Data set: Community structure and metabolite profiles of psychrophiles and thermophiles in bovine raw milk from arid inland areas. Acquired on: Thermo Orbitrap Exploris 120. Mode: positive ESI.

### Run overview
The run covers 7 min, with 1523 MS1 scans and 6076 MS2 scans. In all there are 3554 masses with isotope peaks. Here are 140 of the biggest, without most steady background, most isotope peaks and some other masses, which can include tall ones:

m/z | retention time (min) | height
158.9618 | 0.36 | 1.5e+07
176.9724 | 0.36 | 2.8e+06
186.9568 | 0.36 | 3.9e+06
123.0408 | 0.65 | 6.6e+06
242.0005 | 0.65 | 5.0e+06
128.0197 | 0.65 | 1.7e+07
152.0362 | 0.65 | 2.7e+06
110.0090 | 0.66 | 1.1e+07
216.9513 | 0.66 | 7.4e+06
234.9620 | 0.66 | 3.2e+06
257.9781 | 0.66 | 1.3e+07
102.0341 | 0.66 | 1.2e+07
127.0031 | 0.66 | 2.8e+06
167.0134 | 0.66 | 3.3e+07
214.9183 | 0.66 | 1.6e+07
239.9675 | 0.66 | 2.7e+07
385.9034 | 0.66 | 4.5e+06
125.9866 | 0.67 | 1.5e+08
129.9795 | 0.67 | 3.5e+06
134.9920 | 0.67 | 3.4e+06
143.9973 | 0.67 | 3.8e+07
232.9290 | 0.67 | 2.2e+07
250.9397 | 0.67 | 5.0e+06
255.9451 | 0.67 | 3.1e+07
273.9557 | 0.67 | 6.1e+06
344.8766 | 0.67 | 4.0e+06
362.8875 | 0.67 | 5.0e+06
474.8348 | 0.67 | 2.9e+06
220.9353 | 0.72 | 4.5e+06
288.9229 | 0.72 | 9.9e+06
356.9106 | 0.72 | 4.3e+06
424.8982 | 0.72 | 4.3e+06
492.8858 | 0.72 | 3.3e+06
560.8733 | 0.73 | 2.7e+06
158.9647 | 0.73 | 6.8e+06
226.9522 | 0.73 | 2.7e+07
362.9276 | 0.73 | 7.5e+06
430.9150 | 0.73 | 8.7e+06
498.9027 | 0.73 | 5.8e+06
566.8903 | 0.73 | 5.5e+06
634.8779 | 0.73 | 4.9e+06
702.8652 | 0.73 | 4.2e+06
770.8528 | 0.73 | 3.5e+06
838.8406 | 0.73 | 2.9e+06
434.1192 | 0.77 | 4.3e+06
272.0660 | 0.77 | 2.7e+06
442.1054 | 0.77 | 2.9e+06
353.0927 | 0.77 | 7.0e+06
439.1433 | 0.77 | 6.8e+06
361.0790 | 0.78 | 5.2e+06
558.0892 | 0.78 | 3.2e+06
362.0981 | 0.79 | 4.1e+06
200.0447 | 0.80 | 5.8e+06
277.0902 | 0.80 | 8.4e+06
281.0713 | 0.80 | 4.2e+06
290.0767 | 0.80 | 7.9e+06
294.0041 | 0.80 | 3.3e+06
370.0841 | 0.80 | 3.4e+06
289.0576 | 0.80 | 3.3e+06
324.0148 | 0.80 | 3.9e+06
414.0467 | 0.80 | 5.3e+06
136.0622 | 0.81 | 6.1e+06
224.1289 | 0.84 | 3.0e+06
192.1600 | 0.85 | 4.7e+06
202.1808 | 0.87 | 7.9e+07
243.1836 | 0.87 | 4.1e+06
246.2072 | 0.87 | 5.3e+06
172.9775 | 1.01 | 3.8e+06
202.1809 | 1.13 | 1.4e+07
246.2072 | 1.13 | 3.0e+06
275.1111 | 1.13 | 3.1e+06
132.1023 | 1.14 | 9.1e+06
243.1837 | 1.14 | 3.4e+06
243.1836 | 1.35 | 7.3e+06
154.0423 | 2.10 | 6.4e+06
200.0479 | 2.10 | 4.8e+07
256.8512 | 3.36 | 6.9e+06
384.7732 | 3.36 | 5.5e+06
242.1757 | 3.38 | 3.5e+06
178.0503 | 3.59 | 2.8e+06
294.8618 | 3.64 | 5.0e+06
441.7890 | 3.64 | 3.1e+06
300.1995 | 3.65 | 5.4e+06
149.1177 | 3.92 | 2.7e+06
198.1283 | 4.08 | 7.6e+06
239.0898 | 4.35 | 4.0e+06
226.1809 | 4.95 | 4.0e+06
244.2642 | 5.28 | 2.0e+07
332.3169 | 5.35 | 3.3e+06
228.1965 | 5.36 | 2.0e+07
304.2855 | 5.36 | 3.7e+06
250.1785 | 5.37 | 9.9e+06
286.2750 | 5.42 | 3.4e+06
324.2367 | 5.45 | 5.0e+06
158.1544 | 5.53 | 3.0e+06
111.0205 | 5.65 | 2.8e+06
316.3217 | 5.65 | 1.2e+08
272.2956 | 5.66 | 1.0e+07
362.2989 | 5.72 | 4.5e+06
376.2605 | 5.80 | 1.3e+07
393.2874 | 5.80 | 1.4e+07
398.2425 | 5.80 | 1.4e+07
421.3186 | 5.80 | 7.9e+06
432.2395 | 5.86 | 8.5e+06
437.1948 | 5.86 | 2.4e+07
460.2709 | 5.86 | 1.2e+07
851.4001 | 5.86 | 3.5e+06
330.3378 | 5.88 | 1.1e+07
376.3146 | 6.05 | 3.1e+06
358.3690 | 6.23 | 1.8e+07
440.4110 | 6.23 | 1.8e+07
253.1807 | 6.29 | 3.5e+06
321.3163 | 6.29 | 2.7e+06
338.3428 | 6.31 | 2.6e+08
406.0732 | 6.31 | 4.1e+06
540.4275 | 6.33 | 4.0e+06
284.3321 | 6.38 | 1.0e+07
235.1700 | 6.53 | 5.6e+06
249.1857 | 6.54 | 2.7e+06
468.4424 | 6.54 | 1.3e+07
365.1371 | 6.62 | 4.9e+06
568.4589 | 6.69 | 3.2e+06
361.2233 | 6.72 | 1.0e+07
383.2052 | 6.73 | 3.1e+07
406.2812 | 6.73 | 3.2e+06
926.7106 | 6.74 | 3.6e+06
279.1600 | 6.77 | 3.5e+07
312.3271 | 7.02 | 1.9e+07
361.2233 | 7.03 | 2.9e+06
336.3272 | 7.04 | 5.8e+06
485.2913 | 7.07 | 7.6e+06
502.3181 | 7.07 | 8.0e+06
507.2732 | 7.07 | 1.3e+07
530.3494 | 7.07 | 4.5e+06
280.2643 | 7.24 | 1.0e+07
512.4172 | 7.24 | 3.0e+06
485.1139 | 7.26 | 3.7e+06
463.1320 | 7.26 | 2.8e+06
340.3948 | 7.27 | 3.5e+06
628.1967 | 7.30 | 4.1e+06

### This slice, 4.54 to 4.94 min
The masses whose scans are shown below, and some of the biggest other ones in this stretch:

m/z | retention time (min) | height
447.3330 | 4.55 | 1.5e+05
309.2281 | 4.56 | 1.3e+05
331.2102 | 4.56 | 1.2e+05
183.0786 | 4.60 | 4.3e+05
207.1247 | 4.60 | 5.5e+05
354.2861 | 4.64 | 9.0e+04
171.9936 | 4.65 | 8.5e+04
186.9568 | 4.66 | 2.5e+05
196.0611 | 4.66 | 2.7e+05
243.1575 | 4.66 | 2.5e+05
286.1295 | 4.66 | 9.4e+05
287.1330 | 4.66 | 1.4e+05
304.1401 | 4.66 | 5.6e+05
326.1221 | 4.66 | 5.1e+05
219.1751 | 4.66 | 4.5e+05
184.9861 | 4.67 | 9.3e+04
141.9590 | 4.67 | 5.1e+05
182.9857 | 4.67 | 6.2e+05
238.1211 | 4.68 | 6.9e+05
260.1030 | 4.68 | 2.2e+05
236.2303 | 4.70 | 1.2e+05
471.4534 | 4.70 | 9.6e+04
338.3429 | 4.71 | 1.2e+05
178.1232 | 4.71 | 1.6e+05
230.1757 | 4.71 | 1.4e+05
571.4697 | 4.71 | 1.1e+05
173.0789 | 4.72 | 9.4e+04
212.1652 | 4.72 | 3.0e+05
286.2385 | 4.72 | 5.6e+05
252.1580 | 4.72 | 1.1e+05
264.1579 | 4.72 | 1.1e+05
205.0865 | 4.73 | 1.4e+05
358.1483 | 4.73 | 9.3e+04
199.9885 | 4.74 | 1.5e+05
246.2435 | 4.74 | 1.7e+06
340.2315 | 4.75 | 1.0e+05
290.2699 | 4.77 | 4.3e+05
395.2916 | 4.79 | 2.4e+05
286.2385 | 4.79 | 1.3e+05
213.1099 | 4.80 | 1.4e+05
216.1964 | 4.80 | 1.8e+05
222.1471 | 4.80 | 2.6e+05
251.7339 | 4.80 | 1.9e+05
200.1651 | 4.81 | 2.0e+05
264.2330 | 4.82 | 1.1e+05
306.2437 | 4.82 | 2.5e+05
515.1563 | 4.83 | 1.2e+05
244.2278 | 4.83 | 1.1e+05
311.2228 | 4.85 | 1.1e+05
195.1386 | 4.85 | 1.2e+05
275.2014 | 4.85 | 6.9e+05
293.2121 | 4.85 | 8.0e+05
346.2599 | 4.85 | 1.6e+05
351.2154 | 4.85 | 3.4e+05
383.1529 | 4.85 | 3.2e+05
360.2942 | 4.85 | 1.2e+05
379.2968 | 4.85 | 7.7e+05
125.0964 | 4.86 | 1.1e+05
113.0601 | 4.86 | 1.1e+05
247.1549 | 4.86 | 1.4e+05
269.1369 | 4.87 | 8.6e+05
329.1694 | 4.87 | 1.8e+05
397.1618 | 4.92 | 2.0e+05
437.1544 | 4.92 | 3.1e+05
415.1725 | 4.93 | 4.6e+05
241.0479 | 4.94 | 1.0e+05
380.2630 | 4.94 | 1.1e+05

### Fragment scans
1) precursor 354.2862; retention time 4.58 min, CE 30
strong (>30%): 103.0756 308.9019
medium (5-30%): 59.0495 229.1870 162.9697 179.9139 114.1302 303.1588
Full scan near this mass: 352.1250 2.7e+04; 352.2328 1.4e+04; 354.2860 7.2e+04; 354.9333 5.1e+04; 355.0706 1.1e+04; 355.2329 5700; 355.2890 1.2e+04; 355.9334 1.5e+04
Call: Small ions: 103.0756 C5H11O2+, 59.0495 C3H7O+.

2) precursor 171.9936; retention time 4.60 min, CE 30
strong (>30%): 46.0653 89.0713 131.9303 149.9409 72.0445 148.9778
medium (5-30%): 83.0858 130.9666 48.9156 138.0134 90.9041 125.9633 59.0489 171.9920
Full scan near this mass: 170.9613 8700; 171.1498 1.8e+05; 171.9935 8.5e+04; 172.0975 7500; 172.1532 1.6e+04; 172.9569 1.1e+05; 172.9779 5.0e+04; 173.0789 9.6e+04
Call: Unknown.

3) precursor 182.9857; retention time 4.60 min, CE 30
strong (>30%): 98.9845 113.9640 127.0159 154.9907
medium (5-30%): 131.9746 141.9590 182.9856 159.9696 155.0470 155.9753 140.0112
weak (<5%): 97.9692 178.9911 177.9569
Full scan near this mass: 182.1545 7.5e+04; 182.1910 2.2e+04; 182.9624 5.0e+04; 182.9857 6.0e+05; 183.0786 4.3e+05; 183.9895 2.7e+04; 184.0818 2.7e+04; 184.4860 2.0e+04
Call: Reads as inorganic or metal-containing ion. Confidence 0.80.

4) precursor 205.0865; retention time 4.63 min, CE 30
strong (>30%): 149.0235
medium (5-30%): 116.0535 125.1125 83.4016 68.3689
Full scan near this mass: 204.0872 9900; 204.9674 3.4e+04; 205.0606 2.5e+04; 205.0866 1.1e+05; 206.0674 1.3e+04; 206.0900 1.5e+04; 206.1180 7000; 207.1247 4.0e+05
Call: The ion is C12H13O3+. Confidence 0.99.
Possible structures for C12H14O4 [M+H-H2O]+ (probability): 0.12 Monobutyl phthalate, CCCCOC(=O)c1ccccc1C(=O)O; 0.88 something else
Peak assignments: 149.0235 C8H5O3+ (C4H8 lost)

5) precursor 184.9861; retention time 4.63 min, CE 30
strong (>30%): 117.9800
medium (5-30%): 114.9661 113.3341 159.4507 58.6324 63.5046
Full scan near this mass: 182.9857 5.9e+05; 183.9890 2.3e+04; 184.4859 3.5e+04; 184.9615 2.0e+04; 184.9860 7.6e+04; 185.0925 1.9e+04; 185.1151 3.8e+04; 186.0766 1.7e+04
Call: Reads as inorganic or metal-containing ion. This scan alone may not settle the call. Confidence 0.78. The spectrum may be mixed.

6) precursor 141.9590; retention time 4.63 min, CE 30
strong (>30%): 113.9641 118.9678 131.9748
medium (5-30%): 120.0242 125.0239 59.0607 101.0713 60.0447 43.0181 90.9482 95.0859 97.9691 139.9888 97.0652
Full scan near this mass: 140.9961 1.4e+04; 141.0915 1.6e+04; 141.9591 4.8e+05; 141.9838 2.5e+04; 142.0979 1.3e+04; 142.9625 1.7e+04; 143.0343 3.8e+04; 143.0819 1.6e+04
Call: Reads as inorganic or metal-containing ion. Confidence 0.80.

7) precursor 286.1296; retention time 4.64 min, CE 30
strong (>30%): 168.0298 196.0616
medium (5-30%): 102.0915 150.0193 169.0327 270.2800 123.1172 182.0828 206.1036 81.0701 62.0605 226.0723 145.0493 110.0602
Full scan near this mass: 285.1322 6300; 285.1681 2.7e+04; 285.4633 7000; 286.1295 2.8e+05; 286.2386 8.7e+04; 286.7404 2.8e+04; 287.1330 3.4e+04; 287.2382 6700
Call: C13H20NO6+; most likely C13H19NO6 as [M+H]+. No structure assigned. Confidence 0.79.
Peak assignments: 226.0723 C10H12NO5+ (C3H8O lost); 206.1036 C8H16NO5+ (C5H4O lost); 196.0616 C9H10NO4+ (C4H10O2 lost); 168.0298 C7H6NO4+; 150.0193 C7H4NO3+; 145.0493 C6H9O4+; 123.1172 C9H15+; 110.0602 C6H8NO+; 102.0915 C5H12NO+; 81.0701 C6H9+; 62.0605 C2H8NO+

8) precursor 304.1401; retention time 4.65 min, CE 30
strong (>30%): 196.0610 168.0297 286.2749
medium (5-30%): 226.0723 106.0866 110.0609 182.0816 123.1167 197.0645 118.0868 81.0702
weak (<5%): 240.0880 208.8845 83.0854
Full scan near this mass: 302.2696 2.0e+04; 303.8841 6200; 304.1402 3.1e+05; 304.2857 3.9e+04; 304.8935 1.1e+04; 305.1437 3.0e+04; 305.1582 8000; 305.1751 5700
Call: The ion is C13H22NO7+. This ion alone may not settle the call. Some main peaks are unassigned, so the spectrum may be mixed.

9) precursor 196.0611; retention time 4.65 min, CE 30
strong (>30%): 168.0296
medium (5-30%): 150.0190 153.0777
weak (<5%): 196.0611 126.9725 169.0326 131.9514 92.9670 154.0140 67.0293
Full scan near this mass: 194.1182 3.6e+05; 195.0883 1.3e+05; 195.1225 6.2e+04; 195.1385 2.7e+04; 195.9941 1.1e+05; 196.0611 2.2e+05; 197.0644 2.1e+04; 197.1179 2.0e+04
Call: C9H10NO4+; most likely C9H9NO4 as [M+H]+. No structure assigned. Confidence 0.90.
Possible structures for C9H9NO4 [M+H]+ (probability): 0.08 ethyl 3-nitrobenzoate, CCOC(=O)c1cccc([N+](=O)[O-])c1; 0.05 ethyl 4-nitrobenzoate, CCOC(=O)c1ccc([N+](=O)[O-])cc1; 0.87 something else
Peak assignments: 196.0611 C9H10NO4+ precursor; 168.0296 C7H6NO4+ (C2H4 lost); 150.0190 C7H4NO3+ (C2H6O lost)

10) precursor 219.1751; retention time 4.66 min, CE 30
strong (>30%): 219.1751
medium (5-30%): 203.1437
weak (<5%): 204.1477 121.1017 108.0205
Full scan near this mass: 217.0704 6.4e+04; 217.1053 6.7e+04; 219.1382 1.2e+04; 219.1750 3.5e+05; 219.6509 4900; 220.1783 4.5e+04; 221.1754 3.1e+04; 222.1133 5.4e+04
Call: The ion is C15H23O+. Confidence 0.99.
Peak assignments: 219.1751 C15H23O+ precursor; 203.1437 C14H19O+ (CH4 lost); 121.1017 C9H13+ (C6H10O lost)

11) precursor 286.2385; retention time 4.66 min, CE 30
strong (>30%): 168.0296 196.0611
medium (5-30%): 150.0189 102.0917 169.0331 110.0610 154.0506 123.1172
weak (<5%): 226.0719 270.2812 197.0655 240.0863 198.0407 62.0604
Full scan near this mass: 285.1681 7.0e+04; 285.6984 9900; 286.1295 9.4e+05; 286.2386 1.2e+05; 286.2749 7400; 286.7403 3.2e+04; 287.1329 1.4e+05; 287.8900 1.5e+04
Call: Reads as multiply charged ion. This ion alone may not settle the call. Confidence 0.90. The spectrum may be mixed.

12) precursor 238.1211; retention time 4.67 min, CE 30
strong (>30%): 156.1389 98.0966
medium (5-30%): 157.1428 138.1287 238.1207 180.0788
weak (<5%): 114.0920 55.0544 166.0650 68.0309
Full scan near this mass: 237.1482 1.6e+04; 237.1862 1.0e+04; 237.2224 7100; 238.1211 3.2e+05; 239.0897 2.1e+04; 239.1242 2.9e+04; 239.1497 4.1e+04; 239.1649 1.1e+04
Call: Best ion formula, uncertain: C11H21KNO2+. This ion alone may not settle the call. Confidence 0.81.
Peak assignments: 238.1207 C11H21KNO2+ precursor; 180.0788 C8H15KNO+ (C3H6O lost); 156.1389 C9H18NO+ (C2H3KO lost); 138.1287 C9H16N+ (C2H5KO2 lost); 98.0966 C6H12N+

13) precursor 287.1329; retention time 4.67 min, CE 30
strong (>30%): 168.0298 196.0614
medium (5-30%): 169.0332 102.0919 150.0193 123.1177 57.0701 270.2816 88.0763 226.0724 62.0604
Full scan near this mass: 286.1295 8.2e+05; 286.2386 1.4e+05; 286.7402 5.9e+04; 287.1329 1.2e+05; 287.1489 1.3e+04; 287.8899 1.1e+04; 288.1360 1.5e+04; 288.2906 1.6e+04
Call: C13H20NO6+; most likely C13H19NO6 as [M+H]+. No structure assigned. What was isolated is the M+1 isotope of that ion. Confidence 0.75.

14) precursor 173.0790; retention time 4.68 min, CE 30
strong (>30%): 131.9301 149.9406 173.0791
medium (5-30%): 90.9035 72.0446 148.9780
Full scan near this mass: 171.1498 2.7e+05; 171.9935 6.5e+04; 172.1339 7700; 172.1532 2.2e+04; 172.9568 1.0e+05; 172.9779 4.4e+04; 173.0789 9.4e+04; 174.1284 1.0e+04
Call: Reads as inorganic or metal-containing ion. This scan alone may not settle the call. Confidence 0.78. The spectrum may be mixed.

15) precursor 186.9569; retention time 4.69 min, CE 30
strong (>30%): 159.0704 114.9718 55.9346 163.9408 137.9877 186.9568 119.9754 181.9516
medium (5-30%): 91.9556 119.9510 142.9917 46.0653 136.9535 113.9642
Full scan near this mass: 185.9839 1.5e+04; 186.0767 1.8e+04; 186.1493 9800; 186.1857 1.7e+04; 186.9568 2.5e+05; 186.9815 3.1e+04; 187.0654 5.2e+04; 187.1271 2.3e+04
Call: Reads as inorganic or metal-containing ion. Confidence 0.80.

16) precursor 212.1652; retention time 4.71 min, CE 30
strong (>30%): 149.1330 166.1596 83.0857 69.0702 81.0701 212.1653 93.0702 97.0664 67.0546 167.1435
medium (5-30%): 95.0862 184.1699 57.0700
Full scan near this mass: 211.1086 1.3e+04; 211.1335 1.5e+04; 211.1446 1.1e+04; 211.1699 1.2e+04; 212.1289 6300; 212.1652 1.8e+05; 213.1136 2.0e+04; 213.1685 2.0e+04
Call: The ion is C12H22NO2+. Confidence 1.00.
Peak assignments: 212.1653 C12H22NO2+ precursor; 184.1699 C11H22NO+ (CO lost); 167.1435 C11H19O+ (CH3NO lost); 166.1596 C11H20N+ (CH2O2 lost); 149.1330 C11H17+ (CH5NO2 lost); 95.0862 C7H11+; 93.0702 C7H9+; 83.0857 C6H11+; 81.0701 C6H9+; 69.0702 C5H9+; 67.0546 C5H7+; 57.0700 C4H9+

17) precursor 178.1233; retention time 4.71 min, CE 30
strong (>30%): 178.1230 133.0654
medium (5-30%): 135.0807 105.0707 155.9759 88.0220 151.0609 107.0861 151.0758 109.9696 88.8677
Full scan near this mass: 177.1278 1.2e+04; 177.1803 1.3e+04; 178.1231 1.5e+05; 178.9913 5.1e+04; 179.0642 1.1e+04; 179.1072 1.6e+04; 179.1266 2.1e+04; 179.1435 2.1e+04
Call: The ion is C11H16NO+. This scan alone may not settle the call. Confidence 0.93.
Peak assignments: 178.1230 C11H16NO+ precursor; 135.0807 C9H11O+ (C2H5N lost); 133.0654 C9H9O+ (C2H7N lost); 107.0861 C8H11+ (C3H5NO lost); 105.0707 C8H9+ (C3H7NO lost)

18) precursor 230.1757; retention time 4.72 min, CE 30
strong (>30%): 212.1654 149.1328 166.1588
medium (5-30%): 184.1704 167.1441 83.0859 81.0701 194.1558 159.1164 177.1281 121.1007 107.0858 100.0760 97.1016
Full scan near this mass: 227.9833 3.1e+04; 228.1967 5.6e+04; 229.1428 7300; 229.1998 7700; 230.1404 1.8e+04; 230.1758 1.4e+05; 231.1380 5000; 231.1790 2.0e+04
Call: C12H24NO3+; most likely C12H23NO3 as [M+H]+. No structure assigned. Confidence 0.96. Class: Fatty Acyls.
Possible structures for C12H23NO3 [M+H]+ (probability): 0.21 12-amino-12-oxododecanoic acid, NC(=O)CCCCCCCCCCC(=O)O (in silico); 0.79 something else
Peak assignments: 212.1654 C12H22NO2+ (H2O lost); 184.1704 C11H22NO+ (CH2O2 lost); 177.1281 C12H17O+ (2 H2O + NH3 lost); 167.1441 C11H19O+ (CH5NO2 lost); 166.1588 C11H20N+ (CH2O2 + H2O lost); 159.1164 C12H15+; 149.1328 C11H17+; 121.1007 C9H13+; 107.0858 C8H11+; 100.0760 C5H10NO+; 97.1016 C7H13+; 83.0859 C6H11+; 81.0701 C6H9+

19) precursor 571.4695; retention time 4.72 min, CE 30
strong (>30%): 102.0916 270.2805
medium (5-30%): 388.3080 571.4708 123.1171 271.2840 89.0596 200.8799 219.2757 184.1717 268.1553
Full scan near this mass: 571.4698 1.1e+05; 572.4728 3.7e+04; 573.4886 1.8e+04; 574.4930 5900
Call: Best ion formula, uncertain: C32H63N2O6+. Confidence 0.51.
Peak assignments: 571.4708 C32H63N2O6+ precursor; 270.2805 C17H36NO+; 268.1553 C14H22NO4+; 123.1171 C9H15+; 102.0916 C5H12NO+

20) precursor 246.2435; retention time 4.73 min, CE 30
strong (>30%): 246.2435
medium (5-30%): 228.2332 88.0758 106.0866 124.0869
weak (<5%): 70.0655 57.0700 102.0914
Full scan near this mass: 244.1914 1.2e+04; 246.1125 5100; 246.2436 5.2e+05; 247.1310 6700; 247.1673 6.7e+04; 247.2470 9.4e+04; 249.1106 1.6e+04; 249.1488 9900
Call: The ion is C14H32NO2+. Confidence 1.00. Class: Fatty Acyls.
Peak assignments: 246.2435 C14H32NO2+ precursor; 228.2332 C14H30NO+ (H2O lost); 57.0700 C4H9+

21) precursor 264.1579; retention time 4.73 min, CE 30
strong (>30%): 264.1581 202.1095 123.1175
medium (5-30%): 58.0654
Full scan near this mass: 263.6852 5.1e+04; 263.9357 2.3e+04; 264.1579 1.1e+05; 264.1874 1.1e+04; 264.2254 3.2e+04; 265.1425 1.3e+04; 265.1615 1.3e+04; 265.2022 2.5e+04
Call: Best ion formula, uncertain: C13H23NNaO3+. This ion alone may not settle the call. Confidence 0.87. The spectrum may be mixed.
Peak assignments: 264.1581 C13H23NNaO3+ precursor; 123.1175 C9H15+; 58.0654 C3H8N+

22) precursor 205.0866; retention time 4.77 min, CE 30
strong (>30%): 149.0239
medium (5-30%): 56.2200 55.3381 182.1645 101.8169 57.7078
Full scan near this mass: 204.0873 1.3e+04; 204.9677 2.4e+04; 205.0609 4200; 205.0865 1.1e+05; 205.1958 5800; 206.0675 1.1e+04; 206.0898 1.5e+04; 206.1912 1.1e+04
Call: The ion is C12H13O3+. This scan alone may not settle the call. Confidence 0.93.
Possible structures for C12H14O4 [M+H-H2O]+ (probability): 0.11 Monobutyl phthalate, CCCCOC(=O)c1ccccc1C(=O)O; 0.89 something else
Peak assignments: 149.0239 C8H5O3+ (C4H8 lost)

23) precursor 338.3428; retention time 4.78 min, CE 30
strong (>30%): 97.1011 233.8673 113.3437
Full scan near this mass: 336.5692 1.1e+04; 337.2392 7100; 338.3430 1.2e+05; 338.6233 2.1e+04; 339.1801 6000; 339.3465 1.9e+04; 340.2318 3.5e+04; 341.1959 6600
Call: The ion is C22H44NO+. This scan alone may not settle the call. Some main peaks are unassigned, so the spectrum may be mixed.

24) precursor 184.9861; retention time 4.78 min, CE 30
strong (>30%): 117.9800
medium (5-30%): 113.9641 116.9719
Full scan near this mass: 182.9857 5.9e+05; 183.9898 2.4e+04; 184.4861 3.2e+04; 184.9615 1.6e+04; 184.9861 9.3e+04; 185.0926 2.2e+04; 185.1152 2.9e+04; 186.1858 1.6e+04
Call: Reads as inorganic or metal-containing ion. This scan alone may not settle the call. Confidence 0.78. The spectrum may be mixed.

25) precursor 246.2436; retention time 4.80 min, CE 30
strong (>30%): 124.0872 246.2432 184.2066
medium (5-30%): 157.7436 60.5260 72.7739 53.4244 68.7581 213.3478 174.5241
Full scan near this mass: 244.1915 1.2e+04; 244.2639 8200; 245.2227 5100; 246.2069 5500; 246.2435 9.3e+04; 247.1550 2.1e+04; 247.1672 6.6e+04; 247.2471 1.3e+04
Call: Best ion formula, uncertain: C14H32NO2+.

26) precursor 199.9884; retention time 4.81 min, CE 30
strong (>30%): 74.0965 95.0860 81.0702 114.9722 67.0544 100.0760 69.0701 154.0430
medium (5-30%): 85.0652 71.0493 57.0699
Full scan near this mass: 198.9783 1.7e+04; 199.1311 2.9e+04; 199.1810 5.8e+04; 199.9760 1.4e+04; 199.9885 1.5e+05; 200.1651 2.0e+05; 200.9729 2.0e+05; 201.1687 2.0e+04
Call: Reads as iron adduct ion (FeC5H8N2O3+). This scan alone may not settle the call. Confidence 0.93. The spectrum may be mixed.

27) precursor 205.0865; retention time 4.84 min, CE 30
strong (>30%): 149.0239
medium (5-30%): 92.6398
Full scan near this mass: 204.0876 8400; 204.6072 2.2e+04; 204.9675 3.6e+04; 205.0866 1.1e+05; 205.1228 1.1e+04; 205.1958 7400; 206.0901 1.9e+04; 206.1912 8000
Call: The ion is C12H13O3+. This scan alone may not settle the call. Confidence 0.98.
Possible structures for C12H14O4 [M+H-H2O]+ (probability): 0.13 Monobutyl phthalate, CCCCOC(=O)c1ccccc1C(=O)O; 0.87 something else
Peak assignments: 149.0239 C8H5O3+ (C4H8 lost)

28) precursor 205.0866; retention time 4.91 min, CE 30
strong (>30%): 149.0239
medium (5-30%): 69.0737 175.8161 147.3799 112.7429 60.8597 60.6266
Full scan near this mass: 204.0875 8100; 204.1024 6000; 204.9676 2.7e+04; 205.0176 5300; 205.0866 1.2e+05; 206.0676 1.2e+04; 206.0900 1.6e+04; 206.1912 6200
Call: The ion is C12H13O3+. Some main peaks are unassigned, so the spectrum may be mixed.

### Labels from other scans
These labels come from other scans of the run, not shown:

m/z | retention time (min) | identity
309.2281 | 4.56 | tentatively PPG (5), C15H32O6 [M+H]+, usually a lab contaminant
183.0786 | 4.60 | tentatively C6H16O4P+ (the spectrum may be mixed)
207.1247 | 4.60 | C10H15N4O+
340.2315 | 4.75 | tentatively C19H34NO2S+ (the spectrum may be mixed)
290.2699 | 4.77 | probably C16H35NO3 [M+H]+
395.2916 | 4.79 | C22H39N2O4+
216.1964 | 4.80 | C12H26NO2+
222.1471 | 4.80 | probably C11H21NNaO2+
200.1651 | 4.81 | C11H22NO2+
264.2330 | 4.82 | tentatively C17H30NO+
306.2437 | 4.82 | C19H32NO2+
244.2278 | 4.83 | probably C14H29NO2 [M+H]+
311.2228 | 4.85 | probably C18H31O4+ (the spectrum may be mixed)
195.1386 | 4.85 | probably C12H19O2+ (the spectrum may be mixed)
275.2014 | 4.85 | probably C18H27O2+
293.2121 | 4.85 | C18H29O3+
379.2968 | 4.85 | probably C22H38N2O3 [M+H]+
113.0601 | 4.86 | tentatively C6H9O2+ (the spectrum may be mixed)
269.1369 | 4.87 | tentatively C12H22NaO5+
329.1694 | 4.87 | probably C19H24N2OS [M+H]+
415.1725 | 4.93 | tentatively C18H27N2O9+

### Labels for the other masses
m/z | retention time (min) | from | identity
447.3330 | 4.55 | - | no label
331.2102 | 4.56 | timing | probably [M+Na]+ of the molecule that gives 309.2281 (tentatively PPG (5)), usually a lab contaminant
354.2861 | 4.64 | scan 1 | no label
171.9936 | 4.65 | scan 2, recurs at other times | no label (perhaps background, or a peak's tail)
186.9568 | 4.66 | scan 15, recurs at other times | probably an inorganic or metal-containing ion (perhaps background, or a peak's tail)
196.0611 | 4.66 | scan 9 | probably C9H9NO4 [M+H]+
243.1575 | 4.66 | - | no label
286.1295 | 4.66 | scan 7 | probably C13H19NO6 [M+H]+
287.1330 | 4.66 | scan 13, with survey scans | probably an isotope peak of 286.1295
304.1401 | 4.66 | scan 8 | probably C13H22NO7+ (the spectrum may be mixed)
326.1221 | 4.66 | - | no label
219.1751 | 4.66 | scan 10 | C15H23O+
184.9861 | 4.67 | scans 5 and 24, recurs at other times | probably an inorganic or metal-containing ion (perhaps background, or a peak's tail)
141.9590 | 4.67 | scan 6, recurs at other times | probably an inorganic or metal-containing ion (perhaps background, or a peak's tail)
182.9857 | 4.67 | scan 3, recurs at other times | probably an inorganic or metal-containing ion (perhaps background, or a peak's tail)
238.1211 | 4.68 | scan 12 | tentatively C11H21KNO2+
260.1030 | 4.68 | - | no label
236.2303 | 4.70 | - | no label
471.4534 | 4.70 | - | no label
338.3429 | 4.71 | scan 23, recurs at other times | probably C22H44NO+ (the spectrum may be mixed) (perhaps background, or a peak's tail)
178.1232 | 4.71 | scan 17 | probably C11H16NO+
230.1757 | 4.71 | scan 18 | probably C12H23NO3 [M+H]+
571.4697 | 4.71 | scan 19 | tentatively C32H63N2O6+
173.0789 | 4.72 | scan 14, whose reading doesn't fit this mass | no label
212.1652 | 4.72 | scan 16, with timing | probably [M+H-H2O]+ of the molecule that gives 230.1757 (C12H23NO3)
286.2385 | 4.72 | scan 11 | probably a multiply charged ion
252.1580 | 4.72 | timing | probably [M+Na]+ of the molecule that gives 230.1757 (C12H23NO3)
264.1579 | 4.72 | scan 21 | tentatively C13H23NNaO3+ (the spectrum may be mixed)
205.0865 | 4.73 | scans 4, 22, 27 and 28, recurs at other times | C12H13O3+ (perhaps background, or a peak's tail)
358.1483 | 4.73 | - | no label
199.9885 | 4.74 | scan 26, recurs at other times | probably an iron adduct ion (perhaps background, or a peak's tail)
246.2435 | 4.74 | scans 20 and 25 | C14H32NO2+
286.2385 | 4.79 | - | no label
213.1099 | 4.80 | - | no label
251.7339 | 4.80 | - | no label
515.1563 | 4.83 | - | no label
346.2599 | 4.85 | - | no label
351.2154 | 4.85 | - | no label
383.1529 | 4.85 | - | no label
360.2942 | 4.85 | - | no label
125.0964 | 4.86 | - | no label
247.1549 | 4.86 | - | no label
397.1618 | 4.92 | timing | probably [M+H-H2O]+ of the molecule that gives 415.1725 (tentatively C18H26N2O9)
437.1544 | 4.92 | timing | probably [M+Na]+ of the molecule that gives 415.1725 (tentatively C18H26N2O9)
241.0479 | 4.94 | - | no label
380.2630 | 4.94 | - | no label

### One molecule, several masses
- At 4.56 min, 2 masses probably come from one molecule, tentatively PPG (5) (C15H32O6), usually a lab contaminant: 309.2281 [M+H]+ and 331.2102 [M+Na]+.
- At 4.71 min, 3 masses probably come from one molecule, C12H23NO3: 230.1757 [M+H]+, 252.1580 [M+Na]+ and 212.1652 [M+H-H2O]+.
- At 4.93 min, 3 masses probably come from one molecule, C18H26N2O9: 415.1725 [M+H]+, 437.1544 [M+Na]+ and 397.1618 [M+H-H2O]+.